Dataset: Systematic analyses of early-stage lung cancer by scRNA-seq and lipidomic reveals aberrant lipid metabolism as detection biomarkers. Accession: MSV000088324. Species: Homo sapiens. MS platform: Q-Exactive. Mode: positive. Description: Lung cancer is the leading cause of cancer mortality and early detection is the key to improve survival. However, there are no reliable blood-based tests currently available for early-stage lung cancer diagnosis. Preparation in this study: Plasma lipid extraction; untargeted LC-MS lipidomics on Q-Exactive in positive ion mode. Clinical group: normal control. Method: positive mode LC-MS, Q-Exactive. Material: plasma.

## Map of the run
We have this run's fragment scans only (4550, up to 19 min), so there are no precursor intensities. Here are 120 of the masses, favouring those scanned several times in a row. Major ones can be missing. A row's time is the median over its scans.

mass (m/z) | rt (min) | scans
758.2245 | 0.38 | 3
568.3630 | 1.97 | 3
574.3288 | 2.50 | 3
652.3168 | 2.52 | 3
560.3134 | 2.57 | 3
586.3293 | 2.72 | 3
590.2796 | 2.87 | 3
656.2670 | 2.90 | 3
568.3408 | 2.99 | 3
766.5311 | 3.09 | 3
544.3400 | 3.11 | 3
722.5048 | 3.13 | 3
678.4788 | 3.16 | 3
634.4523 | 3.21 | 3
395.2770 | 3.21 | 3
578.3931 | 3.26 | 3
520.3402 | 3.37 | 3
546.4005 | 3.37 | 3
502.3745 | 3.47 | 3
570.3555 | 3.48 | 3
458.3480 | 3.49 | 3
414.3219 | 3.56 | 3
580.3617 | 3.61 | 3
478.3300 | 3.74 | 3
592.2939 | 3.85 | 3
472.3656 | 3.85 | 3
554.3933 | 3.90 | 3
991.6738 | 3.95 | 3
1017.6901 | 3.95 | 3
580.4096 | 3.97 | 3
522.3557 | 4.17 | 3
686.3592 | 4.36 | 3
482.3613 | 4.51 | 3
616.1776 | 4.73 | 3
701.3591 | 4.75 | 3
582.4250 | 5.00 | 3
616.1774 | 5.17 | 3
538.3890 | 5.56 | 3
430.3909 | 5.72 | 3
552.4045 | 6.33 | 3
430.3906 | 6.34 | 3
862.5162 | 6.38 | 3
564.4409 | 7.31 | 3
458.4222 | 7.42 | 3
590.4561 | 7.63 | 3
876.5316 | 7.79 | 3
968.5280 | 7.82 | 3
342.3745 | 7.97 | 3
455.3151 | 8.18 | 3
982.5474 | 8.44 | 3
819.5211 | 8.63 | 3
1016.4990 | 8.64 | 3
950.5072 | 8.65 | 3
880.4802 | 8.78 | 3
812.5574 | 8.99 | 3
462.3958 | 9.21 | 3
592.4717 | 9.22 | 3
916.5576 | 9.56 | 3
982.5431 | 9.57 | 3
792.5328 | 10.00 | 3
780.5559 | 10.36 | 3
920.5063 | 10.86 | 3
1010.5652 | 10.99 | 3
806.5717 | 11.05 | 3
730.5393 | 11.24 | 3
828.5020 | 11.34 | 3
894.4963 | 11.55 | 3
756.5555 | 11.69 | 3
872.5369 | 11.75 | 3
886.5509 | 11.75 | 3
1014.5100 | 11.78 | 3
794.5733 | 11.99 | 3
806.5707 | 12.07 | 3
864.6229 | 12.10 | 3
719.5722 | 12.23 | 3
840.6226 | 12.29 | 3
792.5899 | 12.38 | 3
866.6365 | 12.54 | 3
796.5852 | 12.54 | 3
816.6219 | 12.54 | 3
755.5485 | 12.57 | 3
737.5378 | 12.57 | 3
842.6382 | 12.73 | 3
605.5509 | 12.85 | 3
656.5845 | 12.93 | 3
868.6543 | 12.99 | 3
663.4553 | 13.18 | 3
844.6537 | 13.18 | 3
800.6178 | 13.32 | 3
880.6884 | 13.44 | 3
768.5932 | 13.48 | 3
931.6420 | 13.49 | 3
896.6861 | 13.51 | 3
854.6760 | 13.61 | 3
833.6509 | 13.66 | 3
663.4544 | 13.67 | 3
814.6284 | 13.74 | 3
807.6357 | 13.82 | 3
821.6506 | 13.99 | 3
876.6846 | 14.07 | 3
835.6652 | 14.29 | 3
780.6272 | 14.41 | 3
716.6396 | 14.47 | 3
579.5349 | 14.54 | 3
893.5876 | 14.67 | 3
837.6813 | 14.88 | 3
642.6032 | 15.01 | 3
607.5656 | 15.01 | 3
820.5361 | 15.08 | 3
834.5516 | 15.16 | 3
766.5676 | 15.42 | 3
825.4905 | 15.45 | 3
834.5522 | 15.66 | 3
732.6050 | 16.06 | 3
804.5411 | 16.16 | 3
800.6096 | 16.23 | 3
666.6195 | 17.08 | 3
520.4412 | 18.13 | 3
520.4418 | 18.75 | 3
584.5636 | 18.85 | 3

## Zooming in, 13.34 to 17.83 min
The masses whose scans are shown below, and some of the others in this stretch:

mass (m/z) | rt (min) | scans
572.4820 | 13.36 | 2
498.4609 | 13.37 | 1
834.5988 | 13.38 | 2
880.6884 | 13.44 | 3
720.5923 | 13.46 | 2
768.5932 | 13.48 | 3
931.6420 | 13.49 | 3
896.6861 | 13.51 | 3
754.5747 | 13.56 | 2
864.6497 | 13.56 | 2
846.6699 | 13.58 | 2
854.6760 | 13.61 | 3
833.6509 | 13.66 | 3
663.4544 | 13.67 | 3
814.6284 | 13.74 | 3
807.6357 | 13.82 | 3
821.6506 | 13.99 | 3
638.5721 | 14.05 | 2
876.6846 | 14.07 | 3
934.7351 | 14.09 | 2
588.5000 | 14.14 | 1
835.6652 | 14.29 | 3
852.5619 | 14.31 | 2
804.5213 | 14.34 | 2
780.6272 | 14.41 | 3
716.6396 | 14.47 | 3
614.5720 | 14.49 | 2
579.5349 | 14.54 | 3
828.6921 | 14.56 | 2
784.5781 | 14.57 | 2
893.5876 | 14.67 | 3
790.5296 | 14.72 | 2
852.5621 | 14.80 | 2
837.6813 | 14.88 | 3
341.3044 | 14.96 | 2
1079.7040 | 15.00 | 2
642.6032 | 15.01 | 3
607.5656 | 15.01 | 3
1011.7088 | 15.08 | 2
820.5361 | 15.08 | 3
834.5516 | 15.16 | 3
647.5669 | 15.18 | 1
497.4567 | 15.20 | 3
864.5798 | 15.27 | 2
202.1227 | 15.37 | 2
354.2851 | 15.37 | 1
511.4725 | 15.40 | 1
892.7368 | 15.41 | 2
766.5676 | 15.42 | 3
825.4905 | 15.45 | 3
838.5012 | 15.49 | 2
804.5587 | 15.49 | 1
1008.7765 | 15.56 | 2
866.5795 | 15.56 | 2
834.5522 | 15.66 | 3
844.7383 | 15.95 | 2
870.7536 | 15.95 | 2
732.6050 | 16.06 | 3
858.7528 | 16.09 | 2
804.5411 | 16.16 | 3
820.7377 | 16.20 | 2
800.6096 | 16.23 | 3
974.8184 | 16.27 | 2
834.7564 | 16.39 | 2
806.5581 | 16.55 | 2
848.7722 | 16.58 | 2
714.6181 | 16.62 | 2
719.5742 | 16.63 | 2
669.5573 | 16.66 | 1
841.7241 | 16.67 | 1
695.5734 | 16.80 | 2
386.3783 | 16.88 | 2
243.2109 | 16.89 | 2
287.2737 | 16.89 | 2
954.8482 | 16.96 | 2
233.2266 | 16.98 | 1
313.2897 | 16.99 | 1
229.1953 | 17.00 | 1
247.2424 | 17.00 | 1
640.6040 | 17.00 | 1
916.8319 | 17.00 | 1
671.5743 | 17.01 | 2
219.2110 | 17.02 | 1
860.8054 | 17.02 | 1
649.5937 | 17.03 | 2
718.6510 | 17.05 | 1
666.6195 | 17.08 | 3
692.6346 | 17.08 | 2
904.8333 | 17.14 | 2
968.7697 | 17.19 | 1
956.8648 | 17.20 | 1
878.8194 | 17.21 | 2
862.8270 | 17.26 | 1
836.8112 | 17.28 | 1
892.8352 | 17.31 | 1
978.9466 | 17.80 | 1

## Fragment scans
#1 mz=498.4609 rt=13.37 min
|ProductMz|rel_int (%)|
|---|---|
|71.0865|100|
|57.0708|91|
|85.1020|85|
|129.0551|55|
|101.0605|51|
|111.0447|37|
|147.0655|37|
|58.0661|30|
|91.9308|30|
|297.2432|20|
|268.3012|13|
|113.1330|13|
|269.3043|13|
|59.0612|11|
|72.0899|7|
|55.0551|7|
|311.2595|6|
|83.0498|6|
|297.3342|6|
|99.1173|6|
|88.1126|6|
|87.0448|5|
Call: Best ion formula, uncertain: C31H61O4+. Confidence 0.88. Likely class: Fatty Acyls. What was isolated is the M+1 isotope of that ion.

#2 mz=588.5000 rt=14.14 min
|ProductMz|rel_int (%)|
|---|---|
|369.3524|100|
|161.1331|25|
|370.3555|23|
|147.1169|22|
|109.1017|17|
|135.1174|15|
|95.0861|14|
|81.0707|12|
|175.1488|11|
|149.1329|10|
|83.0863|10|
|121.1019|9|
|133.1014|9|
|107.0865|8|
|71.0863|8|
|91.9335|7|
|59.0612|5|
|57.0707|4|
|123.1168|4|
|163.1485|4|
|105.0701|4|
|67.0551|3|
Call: [M+NH4]+ of C37H62O4; a weak lead is CCC(C)C(=O)OCCCCC(=O)OC1CCC2(C)C(=CCC3C2CCC2(C)C(C(C)CCCC(C)C)CCC32)C1 or something close to it. Confidence 0.51. Likely class: Steroids and steroid derivatives.
Peak assignments: 57.0707 C4H9+; 71.0863 C5H11+; 81.0707 C6H9+; 83.0863 C6H11+; 95.0861 C7H11+; 107.0865 C8H11+; 109.1017 C8H13+; 121.1019 C9H13+; 123.1168 C9H15+; 133.1014 C10H13+; 135.1174 C10H15+; 147.1169 C11H15+; 149.1329 C11H17+; 161.1331 C12H17+; 175.1488 C13H19+; 369.3524 C27H45+

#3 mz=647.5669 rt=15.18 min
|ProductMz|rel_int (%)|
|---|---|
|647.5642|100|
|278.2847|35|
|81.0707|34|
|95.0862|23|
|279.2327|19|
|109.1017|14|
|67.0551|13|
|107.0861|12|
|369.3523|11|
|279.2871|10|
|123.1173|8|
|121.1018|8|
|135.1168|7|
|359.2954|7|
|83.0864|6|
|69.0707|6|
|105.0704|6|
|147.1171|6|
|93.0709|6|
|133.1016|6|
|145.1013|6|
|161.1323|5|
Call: Best ion formula, uncertain: C41H75O5+. A better scan would help confirm this. Confidence 0.62.
Peak assignments: 67.0551 C5H7+; 69.0707 C5H9+; 81.0707 C6H9+; 83.0864 C6H11+; 93.0709 C7H9+; 95.0862 C7H11+; 105.0704 C8H9+; 107.0861 C8H11+; 109.1017 C8H13+; 121.1018 C9H13+; 123.1173 C9H15+; 133.1016 C10H13+; 135.1168 C10H15+; 145.1013 C11H13+; 147.1171 C11H15+; 161.1323 C12H17+; 279.2327 C18H31O2+; 359.2954 C24H39O2+; 369.3523 C27H45+; 647.5642 C41H75O5+ precursor

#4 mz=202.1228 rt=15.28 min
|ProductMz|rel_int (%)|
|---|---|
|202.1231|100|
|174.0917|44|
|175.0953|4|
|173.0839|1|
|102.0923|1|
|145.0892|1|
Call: The ion is C13H16NO+. Confidence 1.00.
Peak assignments: 174.0917 C11H12NO+; 202.1231 C13H16NO+ precursor

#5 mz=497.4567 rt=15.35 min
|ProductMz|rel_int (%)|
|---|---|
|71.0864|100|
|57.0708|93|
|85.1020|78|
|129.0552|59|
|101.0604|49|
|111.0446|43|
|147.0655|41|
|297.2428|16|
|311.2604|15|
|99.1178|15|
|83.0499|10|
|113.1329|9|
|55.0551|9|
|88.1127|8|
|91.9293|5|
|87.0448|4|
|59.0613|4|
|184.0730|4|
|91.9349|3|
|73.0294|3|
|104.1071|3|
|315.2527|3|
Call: The ion is C31H61O4+. Confidence 0.99. Likely class: Fatty Acyls.
Peak assignments: 55.0551 C4H7+; 57.0708 C4H9+; 71.0864 C5H11+; 83.0499 C5H7O+; 85.1020 C6H13+; 87.0448 C4H7O2+; 99.1178 C7H15+; 101.0604 C5H9O2+; 111.0446 C6H7O2+; 113.1329 C8H17+; 129.0552 C6H9O3+; 147.0655 C6H11O4+; 297.2428 C18H33O3+; 311.2604 C19H35O3+

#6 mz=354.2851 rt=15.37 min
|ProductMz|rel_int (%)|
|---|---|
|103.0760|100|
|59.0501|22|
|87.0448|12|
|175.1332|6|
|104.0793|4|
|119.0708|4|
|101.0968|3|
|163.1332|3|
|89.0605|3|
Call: Likely formula C17H36O6 ([M+NH4]+, ion C17H40NO6+). Confidence 0.95. Likely class: Organooxygen compounds.
Peak assignments: 59.0501 C3H7O+; 87.0448 C4H7O2+; 103.0760 C5H11O2+; 175.1332 C9H19O3+
Structure candidates for C17H36O6 [M+NH4]+, most likely first: CCCCOCCOCCOCOCCOCCOCCCC (42%); not listed (58%)

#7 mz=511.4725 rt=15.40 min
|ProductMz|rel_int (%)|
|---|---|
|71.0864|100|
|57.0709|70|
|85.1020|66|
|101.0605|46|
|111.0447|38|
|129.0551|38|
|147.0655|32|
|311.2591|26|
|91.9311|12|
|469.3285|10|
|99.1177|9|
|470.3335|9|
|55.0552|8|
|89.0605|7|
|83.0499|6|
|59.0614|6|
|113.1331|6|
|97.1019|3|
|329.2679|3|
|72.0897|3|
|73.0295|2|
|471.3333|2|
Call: The ion is C32H63O4+. Confidence 0.99. Likely class: Fatty Acyls.
Peak assignments: 55.0552 C4H7+; 57.0709 C4H9+; 71.0864 C5H11+; 83.0499 C5H7O+; 85.1020 C6H13+; 99.1177 C7H15+; 101.0605 C5H9O2+; 111.0447 C6H7O2+; 113.1331 C8H17+; 129.0551 C6H9O3+; 147.0655 C6H11O4+; 311.2591 C19H35O3+

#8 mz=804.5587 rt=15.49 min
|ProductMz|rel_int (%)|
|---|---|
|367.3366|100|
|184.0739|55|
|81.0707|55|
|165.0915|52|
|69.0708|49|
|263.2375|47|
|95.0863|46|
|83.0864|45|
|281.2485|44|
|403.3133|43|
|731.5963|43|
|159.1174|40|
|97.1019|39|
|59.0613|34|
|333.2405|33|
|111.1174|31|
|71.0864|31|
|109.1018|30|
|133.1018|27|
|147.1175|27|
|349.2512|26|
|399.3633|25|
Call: phosphatidylcholine; PC 38:7; C46H78NO8P; [M+H]+. Only the total of carbons and double bonds is known.
Peak assignments: 69.0708 C5H9+; 71.0864 C5H11+; 81.0707 C6H9+; 83.0864 C6H11+; 95.0863 C7H11+; 97.1019 C7H13+; 109.1018 C8H13+; 111.1174 C8H15+; 133.1018 C10H13+; 147.1175 C11H15+; 159.1174 C12H15+; 165.0915 C10H13O2+; 263.2375 C18H31O+; 281.2485 C18H33O2+; 349.2512 C18H38O4P+; 367.3366 C27H43+; 399.3633 C28H47O+

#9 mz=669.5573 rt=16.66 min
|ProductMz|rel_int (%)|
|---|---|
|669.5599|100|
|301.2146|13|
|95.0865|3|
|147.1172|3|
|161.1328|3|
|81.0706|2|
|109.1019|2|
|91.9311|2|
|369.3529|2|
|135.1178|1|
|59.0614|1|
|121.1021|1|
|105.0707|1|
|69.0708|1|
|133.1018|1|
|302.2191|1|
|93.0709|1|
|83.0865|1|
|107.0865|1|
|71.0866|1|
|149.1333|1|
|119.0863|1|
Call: A weak lead: CE 18:3, C45H74O2, [M+Na]+. Confidence 0.54.
Peak assignments: 69.0708 C5H9+; 71.0866 C5H11+; 81.0706 C6H9+; 83.0865 C6H11+; 93.0709 C7H9+; 95.0865 C7H11+; 105.0707 C8H9+; 107.0865 C8H11+; 109.1019 C8H13+; 119.0863 C9H11+; 121.1021 C9H13+; 133.1018 C10H13+; 135.1178 C10H15+; 147.1172 C11H15+; 149.1333 C11H17+; 161.1328 C12H17+; 301.2146 C18H30NaO2+; 669.5599 C45H74NaO2+ precursor

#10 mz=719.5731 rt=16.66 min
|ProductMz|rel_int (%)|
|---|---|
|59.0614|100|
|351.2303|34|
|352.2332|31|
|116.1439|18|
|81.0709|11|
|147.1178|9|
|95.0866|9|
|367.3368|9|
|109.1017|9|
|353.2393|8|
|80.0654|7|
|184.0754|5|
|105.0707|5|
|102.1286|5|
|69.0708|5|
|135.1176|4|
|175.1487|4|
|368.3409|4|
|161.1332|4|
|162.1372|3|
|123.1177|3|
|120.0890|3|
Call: Best ion formula, uncertain: C49H76NaO2+. A better scan would help confirm this. Some main peaks are unassigned, so the spectrum may be mixed.

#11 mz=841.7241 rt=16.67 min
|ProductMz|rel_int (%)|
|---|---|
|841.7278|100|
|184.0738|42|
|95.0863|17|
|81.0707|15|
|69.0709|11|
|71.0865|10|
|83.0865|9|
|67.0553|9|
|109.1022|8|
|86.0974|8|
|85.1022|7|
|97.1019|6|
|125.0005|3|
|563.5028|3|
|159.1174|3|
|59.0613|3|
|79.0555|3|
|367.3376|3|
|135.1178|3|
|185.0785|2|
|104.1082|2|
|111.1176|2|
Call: Fragments with one fitting formula: 135.1178 C10H15+, 111.1176 C8H15+, 109.1022 C8H13+, 104.1082 C5H14NO+, 97.1019 C7H13+, 95.0863 C7H11+, 86.0974 C5H12N+, 85.1022 C6H13+, 83.0865 C6H11+, 81.0707 C6H9+, 79.0555 C6H7+, 71.0865 C5H11+, 69.0709 C5H9+, 67.0553 C5H7+, 59.0613 C2H7N2+.

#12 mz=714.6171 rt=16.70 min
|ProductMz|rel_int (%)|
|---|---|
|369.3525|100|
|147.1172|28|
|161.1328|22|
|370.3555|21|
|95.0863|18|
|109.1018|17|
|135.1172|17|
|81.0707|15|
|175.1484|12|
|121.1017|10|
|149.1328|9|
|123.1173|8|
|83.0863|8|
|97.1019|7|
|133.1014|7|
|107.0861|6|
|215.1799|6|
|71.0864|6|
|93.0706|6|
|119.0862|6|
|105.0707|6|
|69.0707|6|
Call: Level 3: CE 22:6 | C49H76O2 | [M+NH4]+.
Peak assignments: 69.0707 C5H9+; 71.0864 C5H11+; 81.0707 C6H9+; 83.0863 C6H11+; 93.0706 C7H9+; 95.0863 C7H11+; 97.1019 C7H13+; 105.0707 C8H9+; 107.0861 C8H11+; 109.1018 C8H13+; 119.0862 C9H11+; 121.1017 C9H13+; 123.1173 C9H15+; 133.1014 C10H13+; 135.1172 C10H15+; 147.1172 C11H15+; 149.1328 C11H17+; 161.1328 C12H17+; 175.1484 C13H19+; 215.1799 C16H23+; 369.3525 C27H45+

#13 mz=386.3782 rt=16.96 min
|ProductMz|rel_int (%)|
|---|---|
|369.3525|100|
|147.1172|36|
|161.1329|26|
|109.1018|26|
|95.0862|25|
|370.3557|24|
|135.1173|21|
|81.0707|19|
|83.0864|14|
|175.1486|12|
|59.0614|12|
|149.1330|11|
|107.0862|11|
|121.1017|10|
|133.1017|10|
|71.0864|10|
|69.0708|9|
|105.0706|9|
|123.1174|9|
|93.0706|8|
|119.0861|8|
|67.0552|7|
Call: The ion is C27H48N+. Confidence 1.00. Likely class: Steroids and steroid derivatives.
Peak assignments: 67.0552 C5H7+; 69.0708 C5H9+; 71.0864 C5H11+; 81.0707 C6H9+; 83.0864 C6H11+; 93.0706 C7H9+; 95.0862 C7H11+; 105.0706 C8H9+; 107.0862 C8H11+; 109.1018 C8H13+; 119.0861 C9H11+; 121.1017 C9H13+; 123.1174 C9H15+; 133.1017 C10H13+; 135.1173 C10H15+; 147.1172 C11H15+; 149.1330 C11H17+; 161.1329 C12H17+; 175.1486 C13H19+; 369.3525 C27H45+

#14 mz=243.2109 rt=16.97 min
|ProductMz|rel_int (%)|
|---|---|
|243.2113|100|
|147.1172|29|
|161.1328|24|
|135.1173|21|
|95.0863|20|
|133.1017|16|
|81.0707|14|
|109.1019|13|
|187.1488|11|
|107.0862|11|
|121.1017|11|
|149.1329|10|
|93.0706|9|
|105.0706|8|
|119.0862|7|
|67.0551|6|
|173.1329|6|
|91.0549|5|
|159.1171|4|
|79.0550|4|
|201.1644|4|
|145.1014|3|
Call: The ion is C18H27+. Confidence 1.00.
Peak assignments: 67.0551 C5H7+; 79.0550 C6H7+; 81.0707 C6H9+; 91.0549 C7H7+; 93.0706 C7H9+; 95.0863 C7H11+; 105.0706 C8H9+; 107.0862 C8H11+; 109.1019 C8H13+; 119.0862 C9H11+; 121.1017 C9H13+; 133.1017 C10H13+; 135.1173 C10H15+; 145.1014 C11H13+; 147.1172 C11H15+; 149.1329 C11H17+; 159.1171 C12H15+; 161.1328 C12H17+; 173.1329 C13H17+; 187.1488 C14H19+; 201.1644 C15H21+; 243.2113 C18H27+ precursor

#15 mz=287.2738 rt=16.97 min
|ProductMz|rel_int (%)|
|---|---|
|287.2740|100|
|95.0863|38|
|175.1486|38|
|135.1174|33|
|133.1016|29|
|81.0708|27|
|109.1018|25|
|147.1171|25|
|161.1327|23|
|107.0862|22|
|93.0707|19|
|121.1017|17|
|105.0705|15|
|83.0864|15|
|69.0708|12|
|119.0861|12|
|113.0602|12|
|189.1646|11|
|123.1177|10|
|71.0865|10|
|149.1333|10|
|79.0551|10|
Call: The ion is C21H35+. Confidence 0.99.
Peak assignments: 69.0708 C5H9+; 71.0865 C5H11+; 79.0551 C6H7+; 81.0708 C6H9+; 83.0864 C6H11+; 93.0707 C7H9+; 95.0863 C7H11+; 105.0705 C8H9+; 107.0862 C8H11+; 109.1018 C8H13+; 119.0861 C9H11+; 121.1017 C9H13+; 123.1177 C9H15+; 133.1016 C10H13+; 135.1174 C10H15+; 147.1171 C11H15+; 149.1333 C11H17+; 161.1327 C12H17+; 175.1486 C13H19+; 189.1646 C14H21+; 287.2740 C21H35+ precursor

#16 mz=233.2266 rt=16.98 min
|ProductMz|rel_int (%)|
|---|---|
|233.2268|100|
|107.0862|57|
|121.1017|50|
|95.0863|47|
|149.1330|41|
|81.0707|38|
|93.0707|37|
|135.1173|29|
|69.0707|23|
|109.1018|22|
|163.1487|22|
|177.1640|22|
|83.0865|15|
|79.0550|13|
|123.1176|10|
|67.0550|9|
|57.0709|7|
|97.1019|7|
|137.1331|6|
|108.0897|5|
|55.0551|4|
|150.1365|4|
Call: The ion is C17H29+. Confidence 1.00.
Peak assignments: 55.0551 C4H7+; 57.0709 C4H9+; 67.0550 C5H7+; 69.0707 C5H9+; 79.0550 C6H7+; 81.0707 C6H9+; 83.0865 C6H11+; 93.0707 C7H9+; 95.0863 C7H11+; 97.1019 C7H13+; 107.0862 C8H11+; 109.1018 C8H13+; 121.1017 C9H13+; 123.1176 C9H15+; 135.1173 C10H15+; 137.1331 C10H17+; 149.1330 C11H17+; 163.1487 C12H19+; 177.1640 C13H21+; 233.2268 C17H29+ precursor
Structure candidates for C17H30O [M+H-H2O]+, most likely first: heptadeca-7,9,12-trien-6-ol, CCCCC=CCC=CC=CC(O)CCCCC (11%); C=CCCCCCC(O)C=CC=CCCCCC (in silico) (4%); not listed (85%)

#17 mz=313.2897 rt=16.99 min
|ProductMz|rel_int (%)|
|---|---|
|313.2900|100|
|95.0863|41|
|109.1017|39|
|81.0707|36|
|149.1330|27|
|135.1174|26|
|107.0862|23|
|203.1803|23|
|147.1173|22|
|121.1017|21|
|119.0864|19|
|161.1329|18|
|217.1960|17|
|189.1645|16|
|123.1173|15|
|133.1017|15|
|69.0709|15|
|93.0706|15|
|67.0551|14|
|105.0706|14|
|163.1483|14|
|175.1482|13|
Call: The ion is C23H37+. Confidence 0.90.
Peak assignments: 67.0551 C5H7+; 69.0709 C5H9+; 81.0707 C6H9+; 93.0706 C7H9+; 95.0863 C7H11+; 105.0706 C8H9+; 107.0862 C8H11+; 109.1017 C8H13+; 119.0864 C9H11+; 121.1017 C9H13+; 123.1173 C9H15+; 133.1017 C10H13+; 135.1174 C10H15+; 147.1173 C11H15+; 149.1330 C11H17+; 161.1329 C12H17+; 163.1483 C12H19+; 175.1482 C13H19+; 189.1645 C14H21+; 203.1803 C15H23+; 217.1960 C16H25+; 313.2900 C23H37+ precursor

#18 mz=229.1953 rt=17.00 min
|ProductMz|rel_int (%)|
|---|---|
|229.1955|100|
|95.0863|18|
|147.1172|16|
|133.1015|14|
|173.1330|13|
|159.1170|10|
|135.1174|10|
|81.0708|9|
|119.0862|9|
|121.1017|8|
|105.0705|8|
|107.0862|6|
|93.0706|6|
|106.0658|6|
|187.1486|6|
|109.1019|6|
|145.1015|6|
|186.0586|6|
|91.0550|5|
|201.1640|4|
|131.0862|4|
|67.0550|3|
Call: The ion is C17H25+. Confidence 0.99.
Peak assignments: 67.0550 C5H7+; 81.0708 C6H9+; 91.0550 C7H7+; 93.0706 C7H9+; 95.0863 C7H11+; 105.0705 C8H9+; 107.0862 C8H11+; 109.1019 C8H13+; 119.0862 C9H11+; 121.1017 C9H13+; 131.0862 C10H11+; 133.1015 C10H13+; 135.1174 C10H15+; 145.1015 C11H13+; 147.1172 C11H15+; 159.1170 C12H15+; 173.1330 C13H17+; 187.1486 C14H19+; 201.1640 C15H21+; 229.1955 C17H25+ precursor

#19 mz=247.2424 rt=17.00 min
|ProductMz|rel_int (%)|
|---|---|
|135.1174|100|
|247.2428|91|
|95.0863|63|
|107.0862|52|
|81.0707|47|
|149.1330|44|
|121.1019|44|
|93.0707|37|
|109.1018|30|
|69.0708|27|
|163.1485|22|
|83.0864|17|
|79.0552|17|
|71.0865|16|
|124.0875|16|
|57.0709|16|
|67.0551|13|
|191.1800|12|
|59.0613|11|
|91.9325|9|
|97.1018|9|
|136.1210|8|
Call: The ion is C18H31+. Confidence 1.00.
Peak assignments: 57.0709 C4H9+; 67.0551 C5H7+; 69.0708 C5H9+; 71.0865 C5H11+; 79.0552 C6H7+; 81.0707 C6H9+; 83.0864 C6H11+; 93.0707 C7H9+; 95.0863 C7H11+; 97.1018 C7H13+; 107.0862 C8H11+; 109.1018 C8H13+; 121.1019 C9H13+; 135.1174 C10H15+; 149.1330 C11H17+; 163.1485 C12H19+; 191.1800 C14H23+; 247.2428 C18H31+ precursor

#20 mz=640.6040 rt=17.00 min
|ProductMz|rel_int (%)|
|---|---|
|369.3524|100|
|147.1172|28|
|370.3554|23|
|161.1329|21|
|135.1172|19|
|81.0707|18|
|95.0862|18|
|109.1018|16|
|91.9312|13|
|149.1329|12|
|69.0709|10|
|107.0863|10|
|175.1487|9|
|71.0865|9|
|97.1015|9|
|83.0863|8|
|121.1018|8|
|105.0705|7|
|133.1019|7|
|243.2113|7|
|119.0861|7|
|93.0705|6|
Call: Lipid: CE 16:1 (C43H74O2, [M+NH4]+). The chain is known only by its carbons and double bonds.
Peak assignments: 69.0709 C5H9+; 71.0865 C5H11+; 81.0707 C6H9+; 83.0863 C6H11+; 93.0705 C7H9+; 95.0862 C7H11+; 97.1015 C7H13+; 105.0705 C8H9+; 107.0863 C8H11+; 109.1018 C8H13+; 119.0861 C9H11+; 121.1018 C9H13+; 133.1019 C10H13+; 135.1172 C10H15+; 147.1172 C11H15+; 149.1329 C11H17+; 161.1329 C12H17+; 175.1487 C13H19+; 243.2113 C18H27+; 369.3524 C27H45+

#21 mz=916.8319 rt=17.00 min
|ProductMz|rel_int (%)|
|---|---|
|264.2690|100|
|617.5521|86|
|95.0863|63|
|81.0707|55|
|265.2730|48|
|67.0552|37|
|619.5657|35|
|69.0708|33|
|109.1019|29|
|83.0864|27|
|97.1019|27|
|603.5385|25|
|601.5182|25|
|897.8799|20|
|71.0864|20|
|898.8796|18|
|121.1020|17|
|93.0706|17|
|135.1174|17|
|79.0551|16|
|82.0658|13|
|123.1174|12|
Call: The ion is C58H110NO6+. Confidence 0.98. Likely class: Glycerolipids.
Peak assignments: 67.0552 C5H7+; 69.0708 C5H9+; 71.0864 C5H11+; 79.0551 C6H7+; 81.0707 C6H9+; 83.0864 C6H11+; 93.0706 C7H9+; 95.0863 C7H11+; 97.1019 C7H13+; 109.1019 C8H13+; 121.1020 C9H13+; 123.1174 C9H15+; 135.1174 C10H15+; 264.2690 C18H34N+; 601.5182 C39H69O4+; 603.5385 C39H71O4+; 617.5521 C40H73O4+; 619.5657 C40H75O4+

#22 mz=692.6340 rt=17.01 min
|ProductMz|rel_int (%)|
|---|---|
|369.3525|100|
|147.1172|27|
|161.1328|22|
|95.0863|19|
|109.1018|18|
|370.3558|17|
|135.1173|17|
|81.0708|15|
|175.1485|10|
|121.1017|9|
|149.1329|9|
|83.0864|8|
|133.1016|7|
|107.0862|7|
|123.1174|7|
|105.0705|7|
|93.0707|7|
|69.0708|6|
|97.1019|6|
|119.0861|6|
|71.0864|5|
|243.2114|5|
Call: Lipid: CE 20:3 (C47H78O2, [M+NH4]+).
Peak assignments: 69.0708 C5H9+; 71.0864 C5H11+; 81.0708 C6H9+; 83.0864 C6H11+; 93.0707 C7H9+; 95.0863 C7H11+; 97.1019 C7H13+; 105.0705 C8H9+; 107.0862 C8H11+; 109.1018 C8H13+; 119.0861 C9H11+; 121.1017 C9H13+; 123.1174 C9H15+; 133.1016 C10H13+; 135.1173 C10H15+; 147.1172 C11H15+; 149.1329 C11H17+; 161.1328 C12H17+; 175.1485 C13H19+; 243.2114 C18H27+; 369.3525 C27H45+

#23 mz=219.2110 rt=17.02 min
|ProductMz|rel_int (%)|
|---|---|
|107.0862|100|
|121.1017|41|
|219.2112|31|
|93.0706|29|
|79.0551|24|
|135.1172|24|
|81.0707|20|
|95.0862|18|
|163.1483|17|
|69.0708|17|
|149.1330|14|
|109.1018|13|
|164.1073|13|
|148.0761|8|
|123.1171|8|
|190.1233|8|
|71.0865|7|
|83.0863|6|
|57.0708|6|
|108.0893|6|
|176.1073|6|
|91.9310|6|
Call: The ion is C16H27+. Confidence 0.99.
Peak assignments: 57.0708 C4H9+; 69.0708 C5H9+; 71.0865 C5H11+; 79.0551 C6H7+; 81.0707 C6H9+; 83.0863 C6H11+; 93.0706 C7H9+; 95.0862 C7H11+; 107.0862 C8H11+; 109.1018 C8H13+; 121.1017 C9H13+; 123.1171 C9H15+; 135.1172 C10H15+; 149.1330 C11H17+; 163.1483 C12H19+; 219.2112 C16H27+ precursor

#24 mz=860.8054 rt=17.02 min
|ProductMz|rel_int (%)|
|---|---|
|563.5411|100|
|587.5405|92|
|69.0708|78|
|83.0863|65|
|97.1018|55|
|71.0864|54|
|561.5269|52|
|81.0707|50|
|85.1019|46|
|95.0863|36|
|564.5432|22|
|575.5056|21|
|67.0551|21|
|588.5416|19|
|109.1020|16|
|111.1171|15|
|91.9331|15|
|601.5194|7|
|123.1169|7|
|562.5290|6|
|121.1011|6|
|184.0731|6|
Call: Likely formula C55H102O5 ([M+NH4]+, ion C55H106NO5+). Confidence 0.99.
Peak assignments: 67.0551 C5H7+; 69.0708 C5H9+; 71.0864 C5H11+; 81.0707 C6H9+; 83.0863 C6H11+; 85.1019 C6H13+; 95.0863 C7H11+; 97.1018 C7H13+; 109.1020 C8H13+; 111.1171 C8H15+; 121.1011 C9H13+; 123.1169 C9H15+; 561.5269 C37H69O3+; 563.5411 C37H71O3+; 575.5056 C37H67O4+; 587.5405 C39H71O3+

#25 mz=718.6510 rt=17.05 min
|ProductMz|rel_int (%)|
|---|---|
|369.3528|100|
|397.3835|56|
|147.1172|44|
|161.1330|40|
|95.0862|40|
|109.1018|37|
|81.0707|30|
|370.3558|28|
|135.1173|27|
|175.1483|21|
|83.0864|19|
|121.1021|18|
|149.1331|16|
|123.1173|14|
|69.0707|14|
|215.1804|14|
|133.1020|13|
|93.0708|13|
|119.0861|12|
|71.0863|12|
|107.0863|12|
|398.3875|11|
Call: Fragments are those of a cholesteryl ester. Mass fits CE 22:4, C49H80O2, as [M+NH4]+.
Peak assignments: 69.0707 C5H9+; 71.0863 C5H11+; 81.0707 C6H9+; 83.0864 C6H11+; 93.0708 C7H9+; 95.0862 C7H11+; 107.0863 C8H11+; 109.1018 C8H13+; 119.0861 C9H11+; 121.1021 C9H13+; 123.1173 C9H15+; 133.1020 C10H13+; 135.1173 C10H15+; 147.1172 C11H15+; 149.1331 C11H17+; 161.1330 C12H17+; 175.1483 C13H19+; 215.1804 C16H23+; 369.3528 C27H45+; 397.3835 C29H49+

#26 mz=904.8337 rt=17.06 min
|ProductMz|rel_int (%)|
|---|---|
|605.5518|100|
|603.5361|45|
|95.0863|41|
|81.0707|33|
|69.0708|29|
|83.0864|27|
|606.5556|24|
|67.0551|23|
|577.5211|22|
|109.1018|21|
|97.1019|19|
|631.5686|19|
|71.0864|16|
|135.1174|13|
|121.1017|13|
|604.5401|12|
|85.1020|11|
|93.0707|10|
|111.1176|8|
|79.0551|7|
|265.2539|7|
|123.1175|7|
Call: [M+NH4]+ of TG 54:2, C57H106O6 (rule-based lipid annotation). Sum composition; the individual chains are not resolved.
Peak assignments: 67.0551 C5H7+; 69.0708 C5H9+; 71.0864 C5H11+; 79.0551 C6H7+; 81.0707 C6H9+; 83.0864 C6H11+; 85.1020 C6H13+; 93.0707 C7H9+; 95.0863 C7H11+; 97.1019 C7H13+; 109.1018 C8H13+; 111.1176 C8H15+; 121.1017 C9H13+; 123.1175 C9H15+; 135.1174 C10H15+; 265.2539 C18H33O+; 577.5211 C37H69O4+; 603.5361 C39H71O4+; 605.5518 C39H73O4+; 631.5686 C41H75O4+

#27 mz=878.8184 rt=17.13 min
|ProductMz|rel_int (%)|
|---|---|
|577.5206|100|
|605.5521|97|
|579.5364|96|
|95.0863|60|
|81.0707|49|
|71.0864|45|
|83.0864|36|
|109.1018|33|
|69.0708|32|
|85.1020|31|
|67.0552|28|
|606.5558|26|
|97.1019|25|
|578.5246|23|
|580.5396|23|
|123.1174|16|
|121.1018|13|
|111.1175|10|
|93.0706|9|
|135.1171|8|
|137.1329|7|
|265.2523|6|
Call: Level 3: TG 52:1 | C55H104O6 | [M+NH4]+. Sum composition; the individual chains are not resolved.
Peak assignments: 67.0552 C5H7+; 69.0708 C5H9+; 71.0864 C5H11+; 81.0707 C6H9+; 83.0864 C6H11+; 85.1020 C6H13+; 93.0706 C7H9+; 95.0863 C7H11+; 97.1019 C7H13+; 109.1018 C8H13+; 111.1175 C8H15+; 121.1018 C9H13+; 123.1174 C9H15+; 135.1171 C10H15+; 137.1329 C10H17+; 265.2523 C18H33O+; 577.5206 C37H69O4+; 579.5364 C37H71O4+; 605.5521 C39H73O4+

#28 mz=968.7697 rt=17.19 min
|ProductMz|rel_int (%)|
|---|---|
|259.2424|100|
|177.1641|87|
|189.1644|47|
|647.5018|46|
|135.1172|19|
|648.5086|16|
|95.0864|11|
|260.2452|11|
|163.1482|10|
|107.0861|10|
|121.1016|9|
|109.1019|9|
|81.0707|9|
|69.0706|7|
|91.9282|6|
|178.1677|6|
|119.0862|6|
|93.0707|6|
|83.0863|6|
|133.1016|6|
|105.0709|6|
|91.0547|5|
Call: Level 3: TG 60:12 | C63H98O6 | [M+NH4]+.
Peak assignments: 69.0706 C5H9+; 81.0707 C6H9+; 83.0863 C6H11+; 91.0547 C7H7+; 93.0707 C7H9+; 95.0864 C7H11+; 105.0709 C8H9+; 107.0861 C8H11+; 109.1019 C8H13+; 119.0862 C9H11+; 121.1016 C9H13+; 133.1016 C10H13+; 135.1172 C10H15+; 163.1482 C12H19+; 177.1641 C13H21+; 189.1644 C14H21+; 259.2424 C19H31+; 647.5018 C43H67O4+; 648.5086 C42H66NO4+

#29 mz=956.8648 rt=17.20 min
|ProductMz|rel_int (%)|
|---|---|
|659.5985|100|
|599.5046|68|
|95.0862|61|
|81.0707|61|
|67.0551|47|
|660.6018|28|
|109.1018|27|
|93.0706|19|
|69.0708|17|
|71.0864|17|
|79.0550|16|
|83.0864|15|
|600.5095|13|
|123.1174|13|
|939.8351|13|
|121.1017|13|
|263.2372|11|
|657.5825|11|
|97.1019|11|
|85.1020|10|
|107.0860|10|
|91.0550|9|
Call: The ion is C61H114NO6+. Confidence 1.00. Likely class: Glycerolipids.
Peak assignments: 67.0551 C5H7+; 69.0708 C5H9+; 71.0864 C5H11+; 79.0550 C6H7+; 81.0707 C6H9+; 83.0864 C6H11+; 85.1020 C6H13+; 91.0550 C7H7+; 93.0706 C7H9+; 95.0862 C7H11+; 97.1019 C7H13+; 107.0860 C8H11+; 109.1018 C8H13+; 121.1017 C9H13+; 123.1174 C9H15+; 263.2372 C18H31O+; 599.5046 C39H67O4+; 657.5825 C43H77O4+; 659.5985 C43H79O4+

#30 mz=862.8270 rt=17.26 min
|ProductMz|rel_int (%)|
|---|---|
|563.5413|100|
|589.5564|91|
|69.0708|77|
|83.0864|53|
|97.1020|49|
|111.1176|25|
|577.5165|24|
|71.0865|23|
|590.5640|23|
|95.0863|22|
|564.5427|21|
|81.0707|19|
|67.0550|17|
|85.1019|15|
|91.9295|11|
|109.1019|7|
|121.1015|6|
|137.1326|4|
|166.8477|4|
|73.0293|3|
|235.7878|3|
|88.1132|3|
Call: The ion is C55H108NO5+. Confidence 1.00. Likely class: Glycerolipids.
Peak assignments: 67.0550 C5H7+; 69.0708 C5H9+; 71.0865 C5H11+; 81.0707 C6H9+; 83.0864 C6H11+; 85.1019 C6H13+; 95.0863 C7H11+; 97.1020 C7H13+; 109.1019 C8H13+; 111.1176 C8H15+; 121.1015 C9H13+; 563.5413 C37H71O3+; 589.5564 C39H73O3+

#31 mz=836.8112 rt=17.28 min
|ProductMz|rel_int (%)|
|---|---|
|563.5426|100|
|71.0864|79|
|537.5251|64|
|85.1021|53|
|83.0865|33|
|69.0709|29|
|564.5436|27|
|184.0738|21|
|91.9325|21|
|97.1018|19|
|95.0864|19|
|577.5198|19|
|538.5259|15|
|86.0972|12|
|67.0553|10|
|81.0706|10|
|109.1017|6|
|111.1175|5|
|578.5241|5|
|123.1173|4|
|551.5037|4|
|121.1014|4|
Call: The ion is C53H106NO5+. Confidence 1.00. Likely class: Glycerolipids.
Peak assignments: 67.0553 C5H7+; 69.0709 C5H9+; 71.0864 C5H11+; 81.0706 C6H9+; 83.0865 C6H11+; 85.1021 C6H13+; 95.0864 C7H11+; 97.1018 C7H13+; 109.1017 C8H13+; 111.1175 C8H15+; 537.5251 C35H69O3+; 563.5426 C37H71O3+

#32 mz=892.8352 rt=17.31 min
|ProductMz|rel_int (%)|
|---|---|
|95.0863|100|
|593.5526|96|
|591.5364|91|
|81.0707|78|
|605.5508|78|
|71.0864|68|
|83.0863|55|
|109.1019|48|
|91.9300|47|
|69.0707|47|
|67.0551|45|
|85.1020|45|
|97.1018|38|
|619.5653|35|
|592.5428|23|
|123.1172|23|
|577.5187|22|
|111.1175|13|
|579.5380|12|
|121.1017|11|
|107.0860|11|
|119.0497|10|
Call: [M+NH4]+ of TG 53:1, C56H106O6 (rule-based lipid annotation).
Peak assignments: 67.0551 C5H7+; 69.0707 C5H9+; 71.0864 C5H11+; 81.0707 C6H9+; 83.0863 C6H11+; 85.1020 C6H13+; 95.0863 C7H11+; 97.1018 C7H13+; 107.0860 C8H11+; 109.1019 C8H13+; 111.1175 C8H15+; 119.0497 C8H7O+; 121.1017 C9H13+; 123.1172 C9H15+; 577.5187 C37H69O4+; 579.5380 C37H71O4+; 591.5364 C38H71O4+; 593.5526 C38H73O4+; 605.5508 C39H73O4+; 619.5653 C40H75O4+

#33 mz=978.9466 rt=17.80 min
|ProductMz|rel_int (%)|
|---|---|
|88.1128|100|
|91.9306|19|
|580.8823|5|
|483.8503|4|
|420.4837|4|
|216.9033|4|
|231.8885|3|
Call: Best ion formula, uncertain: C62H124NO6+. Confidence 0.59.

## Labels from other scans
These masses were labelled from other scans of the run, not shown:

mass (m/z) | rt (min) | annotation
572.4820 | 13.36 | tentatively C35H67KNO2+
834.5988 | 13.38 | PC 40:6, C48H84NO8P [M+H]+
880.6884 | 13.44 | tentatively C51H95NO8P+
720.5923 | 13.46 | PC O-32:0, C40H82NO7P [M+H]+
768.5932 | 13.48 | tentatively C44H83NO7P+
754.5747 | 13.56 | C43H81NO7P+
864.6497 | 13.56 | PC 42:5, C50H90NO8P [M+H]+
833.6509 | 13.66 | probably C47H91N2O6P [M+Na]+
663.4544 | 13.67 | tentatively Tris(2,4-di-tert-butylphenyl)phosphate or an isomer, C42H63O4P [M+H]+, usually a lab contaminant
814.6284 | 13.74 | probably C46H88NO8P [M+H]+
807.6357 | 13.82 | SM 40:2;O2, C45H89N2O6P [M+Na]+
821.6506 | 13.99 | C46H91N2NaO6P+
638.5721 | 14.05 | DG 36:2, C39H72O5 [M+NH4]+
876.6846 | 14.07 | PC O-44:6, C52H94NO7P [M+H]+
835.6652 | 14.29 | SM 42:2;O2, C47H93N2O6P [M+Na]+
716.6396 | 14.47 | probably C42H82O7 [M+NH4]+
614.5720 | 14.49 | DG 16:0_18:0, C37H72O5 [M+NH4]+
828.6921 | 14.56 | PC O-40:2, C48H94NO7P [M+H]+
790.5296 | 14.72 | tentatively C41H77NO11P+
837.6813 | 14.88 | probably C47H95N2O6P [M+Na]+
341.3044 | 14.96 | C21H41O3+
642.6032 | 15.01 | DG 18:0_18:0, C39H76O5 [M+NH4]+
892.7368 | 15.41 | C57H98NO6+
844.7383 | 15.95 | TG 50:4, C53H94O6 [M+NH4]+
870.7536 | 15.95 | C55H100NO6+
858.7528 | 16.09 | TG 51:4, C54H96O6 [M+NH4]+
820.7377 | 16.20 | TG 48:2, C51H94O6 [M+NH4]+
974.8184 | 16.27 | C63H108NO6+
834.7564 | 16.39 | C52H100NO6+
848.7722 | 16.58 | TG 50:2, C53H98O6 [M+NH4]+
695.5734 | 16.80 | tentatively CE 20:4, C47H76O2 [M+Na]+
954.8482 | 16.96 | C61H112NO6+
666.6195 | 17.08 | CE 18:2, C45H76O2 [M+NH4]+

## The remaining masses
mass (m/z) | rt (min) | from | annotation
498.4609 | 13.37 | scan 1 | perhaps an isotope peak of C31H61O4+
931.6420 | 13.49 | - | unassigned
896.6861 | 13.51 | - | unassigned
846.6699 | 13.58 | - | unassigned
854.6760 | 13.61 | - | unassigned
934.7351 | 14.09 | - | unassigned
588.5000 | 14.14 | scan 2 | tentatively CCC(C)C(=O)OCCCCC(=O)OC1CCC2(C)C(=CCC3C2CCC2(C)C(C(C)CCCC(C)C)CCC32)C1 or an isomer, C37H62O4 [M+NH4]+
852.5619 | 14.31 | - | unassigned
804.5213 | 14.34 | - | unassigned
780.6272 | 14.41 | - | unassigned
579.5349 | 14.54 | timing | probably [M+H-H2O]+ of the molecule that gives 614.5720 (DG 16:0_18:0)
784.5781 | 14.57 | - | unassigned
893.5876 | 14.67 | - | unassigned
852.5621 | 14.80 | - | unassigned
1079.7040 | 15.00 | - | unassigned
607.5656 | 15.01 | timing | probably [M+H-H2O]+ of the molecule that gives 642.6032 (DG 18:0_18:0)
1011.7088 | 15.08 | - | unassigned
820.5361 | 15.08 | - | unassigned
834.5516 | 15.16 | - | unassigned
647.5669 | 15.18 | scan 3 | tentatively C41H75O5+
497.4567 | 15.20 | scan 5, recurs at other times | C31H61O4+ (perhaps background, or a peak's tail)
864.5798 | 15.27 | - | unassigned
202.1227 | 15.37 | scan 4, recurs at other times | C13H16NO+ (perhaps background, or a peak's tail)
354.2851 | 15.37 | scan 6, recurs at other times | probably C17H36O6 [M+NH4]+ (perhaps background, or a peak's tail)
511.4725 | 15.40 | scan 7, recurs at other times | C32H63O4+ (perhaps background, or a peak's tail)
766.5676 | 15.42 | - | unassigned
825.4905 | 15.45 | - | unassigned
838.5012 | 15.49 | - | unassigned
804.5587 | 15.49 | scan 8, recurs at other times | PC 38:7, C46H78NO8P [M+H]+ (perhaps background, or a peak's tail)
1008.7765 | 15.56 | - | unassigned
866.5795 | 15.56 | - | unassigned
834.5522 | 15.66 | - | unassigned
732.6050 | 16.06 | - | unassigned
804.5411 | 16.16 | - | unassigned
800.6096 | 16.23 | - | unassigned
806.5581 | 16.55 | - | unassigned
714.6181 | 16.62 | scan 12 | CE 22:6, C49H76O2 [M+NH4]+
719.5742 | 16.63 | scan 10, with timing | probably [M+Na]+ of the molecule that gives 714.6181 (CE 22:6)
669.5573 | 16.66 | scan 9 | tentatively CE 18:3, C45H74O2 [M+Na]+
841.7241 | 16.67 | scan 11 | unassigned
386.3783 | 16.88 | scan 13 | C27H48N+
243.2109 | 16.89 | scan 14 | C18H27+
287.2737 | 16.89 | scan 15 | C21H35+
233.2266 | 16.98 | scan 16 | C17H29+
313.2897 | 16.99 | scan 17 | C23H37+
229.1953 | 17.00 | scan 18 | C17H25+
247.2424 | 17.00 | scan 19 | C18H31+
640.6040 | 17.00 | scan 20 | CE 16:1, C43H74O2 [M+NH4]+
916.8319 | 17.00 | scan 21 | C58H110NO6+
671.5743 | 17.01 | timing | probably [M+Na]+ of the molecule that gives 666.6195 (CE 18:2)
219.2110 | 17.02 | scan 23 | C16H27+
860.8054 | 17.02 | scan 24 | probably C55H102O5 [M+NH4]+
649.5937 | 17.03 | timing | probably [M+H]+ of the molecule that gives 666.6195 (CE 18:2)
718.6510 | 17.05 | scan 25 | CE 22:4, C49H80O2 [M+NH4]+
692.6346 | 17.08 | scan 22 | CE 20:3, C47H78O2 [M+NH4]+
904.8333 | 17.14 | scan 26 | TG 54:2, C57H106O6 [M+NH4]+
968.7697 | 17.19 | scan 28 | TG 60:12, C63H98O6 [M+NH4]+
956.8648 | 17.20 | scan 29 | C61H114NO6+
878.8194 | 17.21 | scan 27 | TG 52:1, C55H104O6 [M+NH4]+
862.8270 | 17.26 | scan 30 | C55H108NO5+
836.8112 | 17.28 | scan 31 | C53H106NO5+
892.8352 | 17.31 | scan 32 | TG 53:1, C56H106O6 [M+NH4]+
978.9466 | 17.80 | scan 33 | tentatively C62H124NO6+

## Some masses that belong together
- At 14.49 min, 2 masses probably come from one molecule, DG 16:0_18:0 (C37H72O5): 614.5720 [M+NH4]+ and 579.5349 [M+H-H2O]+.
- At 15.01 min, 2 masses probably come from one molecule, DG 18:0_18:0 (C39H76O5): 642.6032 [M+NH4]+ and 607.5656 [M+H-H2O]+.
- At 16.62 min, 2 masses probably come from one molecule, CE 22:6 (C49H76O2): 714.6181 [M+NH4]+ and 719.5742 [M+Na]+.
- At 17.08 min, 3 masses probably come from one molecule, CE 18:2 (C45H76O2): 666.6195 [M+NH4]+, 649.5937 [M+H]+ and 671.5743 [M+Na]+.